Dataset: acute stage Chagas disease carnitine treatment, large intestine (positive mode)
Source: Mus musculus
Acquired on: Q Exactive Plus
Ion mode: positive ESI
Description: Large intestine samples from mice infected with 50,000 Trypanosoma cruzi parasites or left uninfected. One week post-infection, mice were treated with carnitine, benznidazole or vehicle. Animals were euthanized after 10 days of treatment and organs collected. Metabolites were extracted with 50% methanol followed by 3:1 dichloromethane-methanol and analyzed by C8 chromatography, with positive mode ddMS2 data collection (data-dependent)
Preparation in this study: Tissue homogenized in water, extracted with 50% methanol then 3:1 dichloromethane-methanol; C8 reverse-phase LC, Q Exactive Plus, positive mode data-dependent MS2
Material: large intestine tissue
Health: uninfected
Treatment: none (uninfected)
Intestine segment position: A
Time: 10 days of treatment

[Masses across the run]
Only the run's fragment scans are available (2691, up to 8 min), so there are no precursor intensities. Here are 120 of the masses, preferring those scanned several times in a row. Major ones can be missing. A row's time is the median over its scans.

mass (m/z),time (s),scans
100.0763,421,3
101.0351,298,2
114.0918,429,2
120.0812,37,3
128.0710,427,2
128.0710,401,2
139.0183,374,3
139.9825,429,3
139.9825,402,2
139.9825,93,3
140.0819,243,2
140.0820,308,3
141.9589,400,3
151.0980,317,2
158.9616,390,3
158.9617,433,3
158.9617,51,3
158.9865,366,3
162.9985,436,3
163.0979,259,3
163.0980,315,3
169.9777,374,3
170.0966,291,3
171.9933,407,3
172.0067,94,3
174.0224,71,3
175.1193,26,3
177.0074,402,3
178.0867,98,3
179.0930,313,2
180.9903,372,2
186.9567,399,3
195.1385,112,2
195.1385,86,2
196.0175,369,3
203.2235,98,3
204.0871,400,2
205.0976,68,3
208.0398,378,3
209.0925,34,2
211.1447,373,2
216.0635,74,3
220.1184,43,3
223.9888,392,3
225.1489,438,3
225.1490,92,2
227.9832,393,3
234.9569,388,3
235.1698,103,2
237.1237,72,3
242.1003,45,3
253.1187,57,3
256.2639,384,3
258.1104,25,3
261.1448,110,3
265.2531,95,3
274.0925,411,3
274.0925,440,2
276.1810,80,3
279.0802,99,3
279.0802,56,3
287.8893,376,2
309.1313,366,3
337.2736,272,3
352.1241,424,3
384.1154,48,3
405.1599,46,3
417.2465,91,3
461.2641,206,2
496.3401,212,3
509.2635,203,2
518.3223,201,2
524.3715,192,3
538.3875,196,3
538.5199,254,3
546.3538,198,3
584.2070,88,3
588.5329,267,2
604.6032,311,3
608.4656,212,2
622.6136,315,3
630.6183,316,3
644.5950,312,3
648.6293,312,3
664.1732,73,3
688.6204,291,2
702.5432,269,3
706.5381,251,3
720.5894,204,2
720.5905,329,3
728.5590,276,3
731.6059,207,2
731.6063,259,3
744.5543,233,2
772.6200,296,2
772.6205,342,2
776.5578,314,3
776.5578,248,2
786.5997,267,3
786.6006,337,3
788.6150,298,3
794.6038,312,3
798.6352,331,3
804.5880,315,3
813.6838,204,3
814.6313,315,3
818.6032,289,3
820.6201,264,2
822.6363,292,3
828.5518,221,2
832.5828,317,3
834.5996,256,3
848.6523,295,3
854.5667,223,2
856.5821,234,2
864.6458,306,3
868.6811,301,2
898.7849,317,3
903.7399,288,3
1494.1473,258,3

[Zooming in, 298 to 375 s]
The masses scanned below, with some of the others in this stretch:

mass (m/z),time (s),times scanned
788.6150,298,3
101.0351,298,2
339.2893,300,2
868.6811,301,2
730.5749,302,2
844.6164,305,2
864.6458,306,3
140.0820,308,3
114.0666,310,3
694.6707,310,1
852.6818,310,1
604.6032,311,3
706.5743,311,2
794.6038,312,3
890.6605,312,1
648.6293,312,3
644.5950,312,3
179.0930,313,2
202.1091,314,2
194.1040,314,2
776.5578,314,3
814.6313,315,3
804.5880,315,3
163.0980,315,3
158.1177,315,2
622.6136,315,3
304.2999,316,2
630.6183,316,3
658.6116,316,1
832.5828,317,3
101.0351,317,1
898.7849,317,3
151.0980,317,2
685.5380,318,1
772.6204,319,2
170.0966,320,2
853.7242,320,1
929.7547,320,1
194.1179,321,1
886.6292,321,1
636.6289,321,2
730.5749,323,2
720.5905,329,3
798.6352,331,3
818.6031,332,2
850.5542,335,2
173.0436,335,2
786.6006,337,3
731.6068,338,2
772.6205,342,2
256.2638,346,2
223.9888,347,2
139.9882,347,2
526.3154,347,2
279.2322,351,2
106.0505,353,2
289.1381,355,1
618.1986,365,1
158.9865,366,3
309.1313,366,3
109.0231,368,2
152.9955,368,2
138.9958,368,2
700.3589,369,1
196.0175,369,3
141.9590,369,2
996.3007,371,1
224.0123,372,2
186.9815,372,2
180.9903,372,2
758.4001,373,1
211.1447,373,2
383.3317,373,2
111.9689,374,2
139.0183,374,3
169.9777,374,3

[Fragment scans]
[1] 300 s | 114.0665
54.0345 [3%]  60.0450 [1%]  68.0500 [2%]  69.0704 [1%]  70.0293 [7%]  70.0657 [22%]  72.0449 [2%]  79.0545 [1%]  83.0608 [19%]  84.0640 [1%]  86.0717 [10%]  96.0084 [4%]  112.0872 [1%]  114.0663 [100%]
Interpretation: Composition C4H8N3O+; not identified further.

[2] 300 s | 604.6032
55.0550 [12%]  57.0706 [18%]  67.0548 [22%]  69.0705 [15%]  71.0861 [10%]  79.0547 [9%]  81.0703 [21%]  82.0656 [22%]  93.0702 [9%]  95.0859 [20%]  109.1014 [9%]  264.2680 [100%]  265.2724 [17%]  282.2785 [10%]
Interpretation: [M+H-H2O]+ of Cer 18:1;O2/22:0, C40H79NO3 (rule-based lipid annotation).
Fragment ions:
55.0550 C4H7+
57.0706 C4H9+
67.0548 C5H7+
69.0705 C5H9+
71.0861 C5H11+
79.0547 C6H7+
81.0703 C6H9+
82.0656 C5H8N+
93.0702 C7H9+
95.0859 C7H11+
109.1014 C8H13+
264.2680 C18H34N+
282.2785 C18H36NO+

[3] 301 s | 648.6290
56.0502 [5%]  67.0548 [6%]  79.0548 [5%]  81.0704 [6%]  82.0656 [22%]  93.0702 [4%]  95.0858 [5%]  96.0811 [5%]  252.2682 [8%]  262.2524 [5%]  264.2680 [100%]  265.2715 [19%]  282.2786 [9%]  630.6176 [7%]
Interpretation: The fragments point to ceramide: Cer 18:1;O2/24:1, C42H81NO3, [M+H]+.
Fragment ions:
56.0502 C3H6N+
67.0548 C5H7+
79.0548 C6H7+
81.0704 C6H9+
82.0656 C5H8N+
93.0702 C7H9+
95.0858 C7H11+
96.0811 C6H10N+
252.2682 C17H34N+
262.2524 C18H32N+
264.2680 C18H34N+
282.2786 C18H36NO+
630.6176 C42H80NO2+ (loss of H2O)

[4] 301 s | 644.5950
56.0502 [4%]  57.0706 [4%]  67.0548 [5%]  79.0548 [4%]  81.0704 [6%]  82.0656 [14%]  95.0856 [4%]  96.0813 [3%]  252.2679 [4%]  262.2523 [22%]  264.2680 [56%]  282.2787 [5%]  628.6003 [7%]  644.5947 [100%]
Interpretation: Comes out with scan 2, and together they fit one molecule, C40H79NO3, as [M+H-H2O]+ there and [M+Na]+ here. Tentatively the lipid Cer 40:1;O2 (C40H79NO3, [M+Na]+).
Fragment ions:
56.0502 C3H6N+
57.0706 C4H9+
67.0548 C5H7+
79.0548 C6H7+
81.0704 C6H9+
82.0656 C5H8N+
95.0856 C7H11+
96.0813 C6H10N+
252.2679 C17H34N+
282.2787 C18H36NO+
644.5947 precursor

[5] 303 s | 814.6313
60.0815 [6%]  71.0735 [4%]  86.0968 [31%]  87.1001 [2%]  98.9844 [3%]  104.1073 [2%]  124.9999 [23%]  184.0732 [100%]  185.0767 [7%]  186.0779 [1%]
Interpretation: phosphatidylcholine; PC 38:2; C46H88NO8P; [M+H]+. Only the total of carbons and double bonds is known.
Fragment ions:
60.0815 C3H10N+
86.0968 C5H12N+
124.9999 C2H6O4P+
184.0732 C5H15NO4P+

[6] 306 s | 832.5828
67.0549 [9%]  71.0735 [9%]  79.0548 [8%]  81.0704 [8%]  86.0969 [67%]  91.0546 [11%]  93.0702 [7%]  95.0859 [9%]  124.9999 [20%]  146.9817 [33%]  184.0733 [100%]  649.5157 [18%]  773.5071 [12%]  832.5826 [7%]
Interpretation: Best ion formula, uncertain: C46H84NNaO8P+. Class: Glycerophospholipids.
Fragment ions:
67.0549 C5H7+
79.0548 C6H7+
81.0704 C6H9+
86.0969 C5H12N+
91.0546 C7H7+
93.0702 C7H9+
95.0859 C7H11+
146.9817 C2H5NaO4P+
773.5071 C43H75NaO8P+ (loss of C3H9N)
832.5826 precursor

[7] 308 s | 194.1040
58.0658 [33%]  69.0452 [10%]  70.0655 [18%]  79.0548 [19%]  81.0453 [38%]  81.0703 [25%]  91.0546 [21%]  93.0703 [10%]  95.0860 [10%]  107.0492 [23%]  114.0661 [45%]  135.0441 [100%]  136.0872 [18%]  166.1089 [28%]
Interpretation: Best ion formula, uncertain: C8H12N5O+. This spectrum alone may not be enough to confirm it.
Fragment ions:
58.0658 C3H8N+
69.0452 C3H5N2+
70.0655 C4H8N+
81.0453 C4H5N2+
114.0661 C4H8N3O+ (loss of C4H4N2)
136.0872 C7H10N3+ (loss of CH2N2O)
166.1089 C7H12N5+ (loss of CO)

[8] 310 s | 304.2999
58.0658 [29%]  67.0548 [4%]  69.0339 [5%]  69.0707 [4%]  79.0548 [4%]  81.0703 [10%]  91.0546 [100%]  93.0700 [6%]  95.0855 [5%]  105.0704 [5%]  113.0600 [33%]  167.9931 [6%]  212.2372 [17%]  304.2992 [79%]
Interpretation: Tentatively Benzododecinium, CCCCCCCCCCCC[N+](C)(C)Cc1ccccc1 or a related isomer (C21H38N, [M]+).
Fragment ions:
58.0658 C3H8N+
67.0548 C5H7+
79.0548 C6H7+
81.0703 C6H9+
91.0546 C7H7+
93.0700 C7H9+
95.0855 C7H11+
105.0704 C8H9+
212.2372 C14H30N+ (loss of C7H8)
304.2992 precursor

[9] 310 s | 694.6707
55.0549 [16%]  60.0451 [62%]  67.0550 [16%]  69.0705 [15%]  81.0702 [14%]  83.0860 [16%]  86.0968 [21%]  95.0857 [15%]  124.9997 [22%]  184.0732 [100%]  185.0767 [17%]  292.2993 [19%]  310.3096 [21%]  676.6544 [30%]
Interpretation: Low-mass fragments fit 95.0857 C7H11+, 86.0968 C5H12N+, 83.0860 C6H11+, 81.0702 C6H9+, 69.0705 C5H9+, 67.0550 C5H7+, 60.0451 C2H6NO+, 55.0549 C4H7+.

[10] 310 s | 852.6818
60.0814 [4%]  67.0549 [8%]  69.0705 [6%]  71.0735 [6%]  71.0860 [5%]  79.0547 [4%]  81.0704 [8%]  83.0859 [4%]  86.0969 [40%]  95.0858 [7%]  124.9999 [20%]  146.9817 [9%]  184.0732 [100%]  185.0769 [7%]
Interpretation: Tentatively the lipid PC O-42:4 (C50H94NO7P, [M+H]+).
Fragment ions:
60.0814 C3H10N+
67.0549 C5H7+
69.0705 C5H9+
71.0860 C5H11+
81.0704 C6H9+
83.0859 C6H11+
86.0969 C5H12N+
95.0858 C7H11+
124.9999 C2H6O4P+
184.0732 C5H15NO4P+

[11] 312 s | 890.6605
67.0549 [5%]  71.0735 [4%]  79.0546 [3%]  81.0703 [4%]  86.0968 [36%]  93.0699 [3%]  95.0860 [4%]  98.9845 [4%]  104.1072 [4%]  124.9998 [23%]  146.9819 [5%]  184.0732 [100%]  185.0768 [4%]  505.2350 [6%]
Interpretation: Best ion formula, uncertain: C50H94NNaO8P+. Another ion of the same compound would help confirm this.
Fragment ions:
67.0549 C5H7+
81.0703 C6H9+
86.0968 C5H12N+
104.1072 C5H14NO+
146.9819 C2H5NaO4P+

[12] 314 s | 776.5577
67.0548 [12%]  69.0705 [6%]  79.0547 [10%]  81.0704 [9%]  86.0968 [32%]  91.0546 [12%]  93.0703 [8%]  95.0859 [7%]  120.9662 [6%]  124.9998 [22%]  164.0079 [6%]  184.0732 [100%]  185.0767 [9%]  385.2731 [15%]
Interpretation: Best ion formula, uncertain: C45H79NO7P+.
Fragment ions:
67.0548 C5H7+
69.0705 C5H9+
79.0547 C6H7+
81.0704 C6H9+
86.0968 C5H12N+
91.0546 C7H7+
93.0703 C7H9+
95.0859 C7H11+
124.9998 C2H6O4P+
184.0732 C5H15NO4P+

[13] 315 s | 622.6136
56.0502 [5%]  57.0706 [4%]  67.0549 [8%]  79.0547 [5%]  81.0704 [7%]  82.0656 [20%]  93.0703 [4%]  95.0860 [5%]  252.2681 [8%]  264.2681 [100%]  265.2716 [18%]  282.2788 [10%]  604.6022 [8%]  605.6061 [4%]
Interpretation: This mass peaks at the same time as that of scan 2, and together they fit one molecule, C40H79NO3, as [M+H-H2O]+ there and [M+H]+ here. Cer 18:1;O2/22:0, C40H79NO3, [M+H]+; ceramide by its class-specific fragments.
Fragment ions:
56.0502 C3H6N+
57.0706 C4H9+
67.0549 C5H7+
79.0547 C6H7+
81.0704 C6H9+
82.0656 C5H8N+
93.0703 C7H9+
95.0860 C7H11+
252.2681 C17H34N+
264.2681 C18H34N+
282.2788 C18H36NO+
604.6022 C40H78NO2+ (loss of H2O)

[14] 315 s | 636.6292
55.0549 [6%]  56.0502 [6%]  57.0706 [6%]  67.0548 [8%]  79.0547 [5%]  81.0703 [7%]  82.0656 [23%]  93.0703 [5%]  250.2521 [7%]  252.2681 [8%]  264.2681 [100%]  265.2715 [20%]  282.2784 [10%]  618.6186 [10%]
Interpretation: Lipid: Cer 18:1;O2/23:0 (C41H81NO3, [M+H]+). Double-bond positions are not determined.
Fragment ions:
55.0549 C4H7+
56.0502 C3H6N+
57.0706 C4H9+
67.0548 C5H7+
79.0547 C6H7+
81.0703 C6H9+
82.0656 C5H8N+
93.0703 C7H9+
252.2681 C17H34N+
264.2681 C18H34N+
282.2784 C18H36NO+
618.6186 C41H80NO2+ (loss of H2O)

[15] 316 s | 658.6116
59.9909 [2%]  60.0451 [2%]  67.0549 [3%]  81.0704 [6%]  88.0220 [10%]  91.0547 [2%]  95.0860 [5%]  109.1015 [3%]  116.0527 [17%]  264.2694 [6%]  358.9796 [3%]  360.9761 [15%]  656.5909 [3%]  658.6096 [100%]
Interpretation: Comes out with scan 14, and the two masses fit one molecule, C41H81NO3, as [M+H]+ there and [M+Na]+ here. The ion is then C41H81NNaO3+.

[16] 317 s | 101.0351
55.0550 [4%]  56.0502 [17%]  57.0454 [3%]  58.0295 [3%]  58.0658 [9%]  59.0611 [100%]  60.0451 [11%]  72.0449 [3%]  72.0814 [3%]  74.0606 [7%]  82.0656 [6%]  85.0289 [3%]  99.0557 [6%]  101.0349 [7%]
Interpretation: Ion C3H5N2O2+, likely [M+H]+ of C3H4N2O2; structure open. Much of the strong signal is not assigned to this ion.

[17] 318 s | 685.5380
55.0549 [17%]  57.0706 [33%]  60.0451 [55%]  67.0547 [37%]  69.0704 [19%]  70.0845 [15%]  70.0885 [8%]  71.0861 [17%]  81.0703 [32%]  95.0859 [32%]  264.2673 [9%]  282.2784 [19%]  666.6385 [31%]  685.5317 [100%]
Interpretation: Low-mass fragments fit 95.0859 C7H11+, 81.0703 C6H9+, 71.0861 C5H11+, 69.0704 C5H9+, 67.0547 C5H7+, 60.0451 C2H6NO+, 57.0706 C4H9+, 55.0549 C4H7+.

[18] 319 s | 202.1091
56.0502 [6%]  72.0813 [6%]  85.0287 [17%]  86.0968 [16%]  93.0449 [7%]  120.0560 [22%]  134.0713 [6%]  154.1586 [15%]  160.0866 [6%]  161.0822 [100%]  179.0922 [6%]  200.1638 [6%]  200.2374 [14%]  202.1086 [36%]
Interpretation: Composition C10H12N5+; not identified further. This scan alone may not settle the call.
Fragment ions:
56.0502 C3H6N+
93.0449 C5H5N2+
120.0560 C6H6N3+ (loss of C4H6N2)
134.0713 C7H8N3+ (loss of C3H4N2)
160.0866 C9H10N3+ (loss of CH2N2)
161.0822 C8H9N4+ (loss of C2H3N)
202.1086 precursor

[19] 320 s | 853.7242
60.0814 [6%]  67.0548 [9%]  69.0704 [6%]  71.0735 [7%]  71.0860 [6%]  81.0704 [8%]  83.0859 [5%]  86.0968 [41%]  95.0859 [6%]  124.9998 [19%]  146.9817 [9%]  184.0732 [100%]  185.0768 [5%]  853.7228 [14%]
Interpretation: Low-mass fragments fit 95.0859 C7H11+, 86.0968 C5H12N+, 83.0859 C6H11+, 81.0704 C6H9+, 71.0860 C5H11+, 69.0704 C5H9+, 67.0548 C5H7+, 60.0814 C3H10N+.

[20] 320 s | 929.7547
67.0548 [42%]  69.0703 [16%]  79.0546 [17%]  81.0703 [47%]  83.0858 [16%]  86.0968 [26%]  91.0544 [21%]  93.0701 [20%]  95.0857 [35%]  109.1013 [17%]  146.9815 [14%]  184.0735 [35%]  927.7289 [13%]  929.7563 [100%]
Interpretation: Low-mass fragments fit 109.1013 C8H13+, 95.0857 C7H11+, 93.0701 C7H9+, 91.0544 C7H7+, 86.0968 C5H12N+, 83.0858 C6H11+, 81.0703 C6H9+, 79.0546 C6H7+, 69.0703 C5H9+, 67.0548 C5H7+. Possible markers: 91.0544 (benzyl or tropylium).

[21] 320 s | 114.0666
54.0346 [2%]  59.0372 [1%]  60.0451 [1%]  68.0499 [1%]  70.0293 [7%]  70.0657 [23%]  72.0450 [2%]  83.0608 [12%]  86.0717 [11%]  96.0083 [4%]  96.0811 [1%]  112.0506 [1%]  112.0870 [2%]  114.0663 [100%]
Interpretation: Composition C4H8N3O+; not identified further.

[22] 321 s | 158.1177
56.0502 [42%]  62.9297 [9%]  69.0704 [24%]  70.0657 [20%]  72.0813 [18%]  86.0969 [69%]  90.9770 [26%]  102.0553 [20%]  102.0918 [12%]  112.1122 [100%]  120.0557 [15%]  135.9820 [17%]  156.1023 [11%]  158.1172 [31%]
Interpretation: Ion C8H16NO2+, likely [M+H]+ of C8H15NO2; structure open.
Chance of each structure for C8H15NO2 [M+H]+:
2-(ethenylamino)-4-methylpentanoic acid, C=CNC(CC(C)C)C(=O)O, p=0.12
2-methyl-4-(2-methylpropyl)-1,3-oxazolidin-5-one, CC(C)CC1NC(C)OC1=O, p=0.04
none of these, p=0.84
Fragment ions:
56.0502 C3H6N+
69.0704 C5H9+ (loss of C3H7NO2)
70.0657 C4H8N+ (loss of C4H8O2)
72.0813 C4H10N+ (loss of C4H6O2)
86.0969 C5H12N+ (loss of C3H4O2)
102.0553 C4H8NO2+ (loss of C4H8)
102.0918 C5H12NO+ (loss of C3H4O)
112.1122 C7H14N+ (loss of CH2O2)
158.1172 precursor

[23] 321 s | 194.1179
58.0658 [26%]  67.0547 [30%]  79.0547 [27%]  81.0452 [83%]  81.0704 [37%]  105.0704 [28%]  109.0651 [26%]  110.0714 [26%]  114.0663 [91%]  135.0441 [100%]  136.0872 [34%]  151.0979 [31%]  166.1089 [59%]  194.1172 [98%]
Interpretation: Best ion formula, uncertain: C11H16NO2+.

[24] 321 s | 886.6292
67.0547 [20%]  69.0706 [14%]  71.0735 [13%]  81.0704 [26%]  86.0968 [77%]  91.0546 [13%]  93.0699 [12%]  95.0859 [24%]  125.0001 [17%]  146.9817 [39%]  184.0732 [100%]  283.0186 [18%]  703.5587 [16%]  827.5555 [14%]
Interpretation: Best ion formula, uncertain: C50H90NNaO8P+. Class: Glycerophospholipids.
Fragment ions:
67.0547 C5H7+
69.0706 C5H9+
81.0704 C6H9+
86.0968 C5H12N+
91.0546 C7H7+
93.0699 C7H9+
95.0859 C7H11+
146.9817 C2H5NaO4P+
827.5555 C47H81NaO8P+ (loss of C3H9N)

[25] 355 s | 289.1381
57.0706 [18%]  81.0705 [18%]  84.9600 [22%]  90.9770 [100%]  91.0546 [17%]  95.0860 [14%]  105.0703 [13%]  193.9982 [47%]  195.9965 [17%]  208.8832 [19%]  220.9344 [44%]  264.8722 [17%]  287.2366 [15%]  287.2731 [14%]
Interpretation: Low-mass fragments fit 105.0703 C8H9+, 95.0860 C7H11+, 91.0546 C7H7+, 81.0705 C6H9+, 57.0706 C4H9+. Possible markers: 91.0546 (benzyl or tropylium).

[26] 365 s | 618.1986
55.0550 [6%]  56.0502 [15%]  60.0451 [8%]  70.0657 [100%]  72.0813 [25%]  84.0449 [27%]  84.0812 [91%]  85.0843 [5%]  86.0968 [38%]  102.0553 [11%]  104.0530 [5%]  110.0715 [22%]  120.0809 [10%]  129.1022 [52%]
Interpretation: Low-mass fragments fit 120.0809 C8H10N+, 110.0715 C5H8N3+, 102.0553 C4H8NO2+, 86.0968 C5H12N+, 84.0812 C5H10N+, 84.0449 C4H6NO+, 72.0813 C4H10N+, 70.0657 C4H8N+, 60.0451 C2H6NO+, 56.0502 C3H6N+, 55.0550 C4H7+. Possible markers: 110.0715 (histidine immonium), 86.0968 (leucine or isoleucine immonium), 84.0812 (lysine or pipecolate immonium). Formula candidates: C21H36N3O18+, score 0.13.

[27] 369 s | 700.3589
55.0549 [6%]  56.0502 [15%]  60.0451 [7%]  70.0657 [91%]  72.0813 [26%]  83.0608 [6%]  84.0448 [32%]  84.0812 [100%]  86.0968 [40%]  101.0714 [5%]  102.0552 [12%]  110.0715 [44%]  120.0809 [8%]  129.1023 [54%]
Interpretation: Low-mass fragments fit 120.0809 C8H10N+, 110.0715 C5H8N3+, 102.0552 C4H8NO2+, 101.0714 C4H9N2O+, 86.0968 C5H12N+, 84.0812 C5H10N+, 84.0448 C4H6NO+, 83.0608 C4H7N2+, 72.0813 C4H10N+, 70.0657 C4H8N+, 60.0451 C2H6NO+, 56.0502 C3H6N+, 55.0549 C4H7+. Possible markers: 110.0715 (histidine immonium), 86.0968 (leucine or isoleucine immonium), 84.0812 (lysine or pipecolate immonium).

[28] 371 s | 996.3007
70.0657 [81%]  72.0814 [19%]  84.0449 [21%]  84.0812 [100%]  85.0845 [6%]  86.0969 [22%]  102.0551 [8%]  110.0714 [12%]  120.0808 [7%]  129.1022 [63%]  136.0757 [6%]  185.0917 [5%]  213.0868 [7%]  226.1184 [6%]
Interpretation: Low-mass fragments fit 120.0808 C8H10N+, 110.0714 C5H8N3+, 102.0551 C4H8NO2+, 86.0969 C5H12N+, 84.0812 C5H10N+, 84.0449 C4H6NO+, 72.0814 C4H10N+, 70.0657 C4H8N+. Possible markers: 86.0969 (leucine or isoleucine immonium), 84.0812 (lysine or pipecolate immonium), 84.0449 (glutamate or glutamine fragment).

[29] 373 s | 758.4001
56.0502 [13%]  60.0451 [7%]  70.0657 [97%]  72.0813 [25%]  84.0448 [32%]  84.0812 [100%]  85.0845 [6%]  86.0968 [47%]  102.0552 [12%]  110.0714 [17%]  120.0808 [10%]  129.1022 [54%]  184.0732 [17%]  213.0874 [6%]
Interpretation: Low-mass fragments fit 120.0808 C8H10N+, 110.0714 C5H8N3+, 102.0552 C4H8NO2+, 86.0968 C5H12N+, 84.0812 C5H10N+, 84.0448 C4H6NO+, 72.0813 C4H10N+, 70.0657 C4H8N+, 60.0451 C2H6NO+, 56.0502 C3H6N+. Possible markers: 110.0714 (histidine immonium), 84.0812 (lysine or pipecolate immonium), 84.0448 (glutamate or glutamine fragment).

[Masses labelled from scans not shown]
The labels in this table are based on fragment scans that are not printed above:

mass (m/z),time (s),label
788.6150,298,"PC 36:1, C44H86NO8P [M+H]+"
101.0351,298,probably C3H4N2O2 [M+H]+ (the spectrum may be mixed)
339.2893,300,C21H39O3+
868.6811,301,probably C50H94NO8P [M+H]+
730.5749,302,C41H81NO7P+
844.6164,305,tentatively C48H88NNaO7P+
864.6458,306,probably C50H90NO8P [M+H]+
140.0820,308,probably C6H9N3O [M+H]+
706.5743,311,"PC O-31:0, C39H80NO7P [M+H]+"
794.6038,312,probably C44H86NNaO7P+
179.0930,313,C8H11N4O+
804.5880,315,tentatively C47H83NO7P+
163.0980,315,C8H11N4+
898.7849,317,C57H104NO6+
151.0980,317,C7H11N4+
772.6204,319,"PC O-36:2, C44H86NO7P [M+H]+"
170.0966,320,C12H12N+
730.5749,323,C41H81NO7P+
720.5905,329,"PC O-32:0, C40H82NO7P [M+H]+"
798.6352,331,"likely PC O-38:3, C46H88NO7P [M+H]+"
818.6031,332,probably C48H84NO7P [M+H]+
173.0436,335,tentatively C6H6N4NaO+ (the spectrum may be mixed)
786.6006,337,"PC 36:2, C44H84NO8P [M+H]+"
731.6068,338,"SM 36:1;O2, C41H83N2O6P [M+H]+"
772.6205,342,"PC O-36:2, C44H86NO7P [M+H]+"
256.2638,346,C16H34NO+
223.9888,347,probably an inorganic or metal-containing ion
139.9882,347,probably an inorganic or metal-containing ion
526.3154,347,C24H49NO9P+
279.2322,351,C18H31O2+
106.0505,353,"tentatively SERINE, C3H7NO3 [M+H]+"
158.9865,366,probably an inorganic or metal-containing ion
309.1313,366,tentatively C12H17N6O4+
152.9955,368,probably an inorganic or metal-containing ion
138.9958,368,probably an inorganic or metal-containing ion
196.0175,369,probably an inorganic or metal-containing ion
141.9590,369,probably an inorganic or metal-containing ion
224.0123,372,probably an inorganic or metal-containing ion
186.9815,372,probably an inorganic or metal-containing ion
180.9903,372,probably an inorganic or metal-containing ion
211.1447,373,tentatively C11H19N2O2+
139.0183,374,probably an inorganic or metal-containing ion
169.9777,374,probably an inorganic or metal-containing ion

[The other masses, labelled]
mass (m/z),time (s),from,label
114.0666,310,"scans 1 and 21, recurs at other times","probably C4H8N3O+ (perhaps background, or a peak's tail)"
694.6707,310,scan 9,no label
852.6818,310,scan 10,"tentatively PC O-42:4, C50H94NO7P [M+H]+"
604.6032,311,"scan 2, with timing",probably [M+H-H2O]+ of the molecule that gives 622.6136 (Cer 18:1;O2/22:0)
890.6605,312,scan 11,tentatively C50H94NNaO8P+
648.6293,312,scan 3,"Cer 18:1;O2/24:1, C42H81NO3 [M+H]+"
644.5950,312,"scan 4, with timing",probably [M+Na]+ of the molecule that gives 622.6136 (Cer 18:1;O2/22:0)
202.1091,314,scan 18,probably C10H12N5+
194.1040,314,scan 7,tentatively C8H12N5O+
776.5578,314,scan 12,tentatively C45H79NO7P+
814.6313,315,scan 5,"PC 38:2, C46H88NO8P [M+H]+"
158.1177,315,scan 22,probably C8H15NO2 [M+H]+
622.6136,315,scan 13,"Cer 18:1;O2/22:0, C40H79NO3 [M+H]+"
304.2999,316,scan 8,"tentatively Benzododecinium or an isomer, C21H38N [M]+, usually a lab contaminant"
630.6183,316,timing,probably [M+H-H2O]+ of the molecule that gives 648.6293 (Cer 18:1;O2/24:1)
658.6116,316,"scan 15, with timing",probably [M+Na]+ of the molecule that gives 636.6289 (Cer 18:1;O2/23:0)
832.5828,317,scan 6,tentatively C46H84NNaO8P+
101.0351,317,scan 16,probably C3H4N2O2 [M+H]+ (the spectrum may be mixed)
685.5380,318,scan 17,no label
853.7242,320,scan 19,no label
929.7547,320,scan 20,no label
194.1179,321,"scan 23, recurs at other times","tentatively C11H16NO2+ (perhaps background, or a peak's tail)"
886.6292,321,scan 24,tentatively C50H90NNaO8P+
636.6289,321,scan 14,"Cer 18:1;O2/23:0, C41H81NO3 [M+H]+"
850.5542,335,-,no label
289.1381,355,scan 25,no label
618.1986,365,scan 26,no label
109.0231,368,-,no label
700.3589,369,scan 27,no label
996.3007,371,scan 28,no label
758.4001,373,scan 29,no label
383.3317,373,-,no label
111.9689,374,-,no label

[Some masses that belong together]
- At 312 s, 2 masses probably come from one molecule, Cer 18:1;O2/24:1 (C42H81NO3): 648.6293 [M+H]+ and 630.6183 [M+H-H2O]+.
- At 315 s, 3 masses probably come from one molecule, Cer 18:1;O2/22:0 (C40H79NO3): 622.6136 [M+H]+, 644.5950 [M+Na]+ and 604.6032 [M+H-H2O]+.
- At 321 s, 2 masses probably come from one molecule, Cer 18:1;O2/23:0 (C41H81NO3): 636.6289 [M+H]+ and 658.6116 [M+Na]+.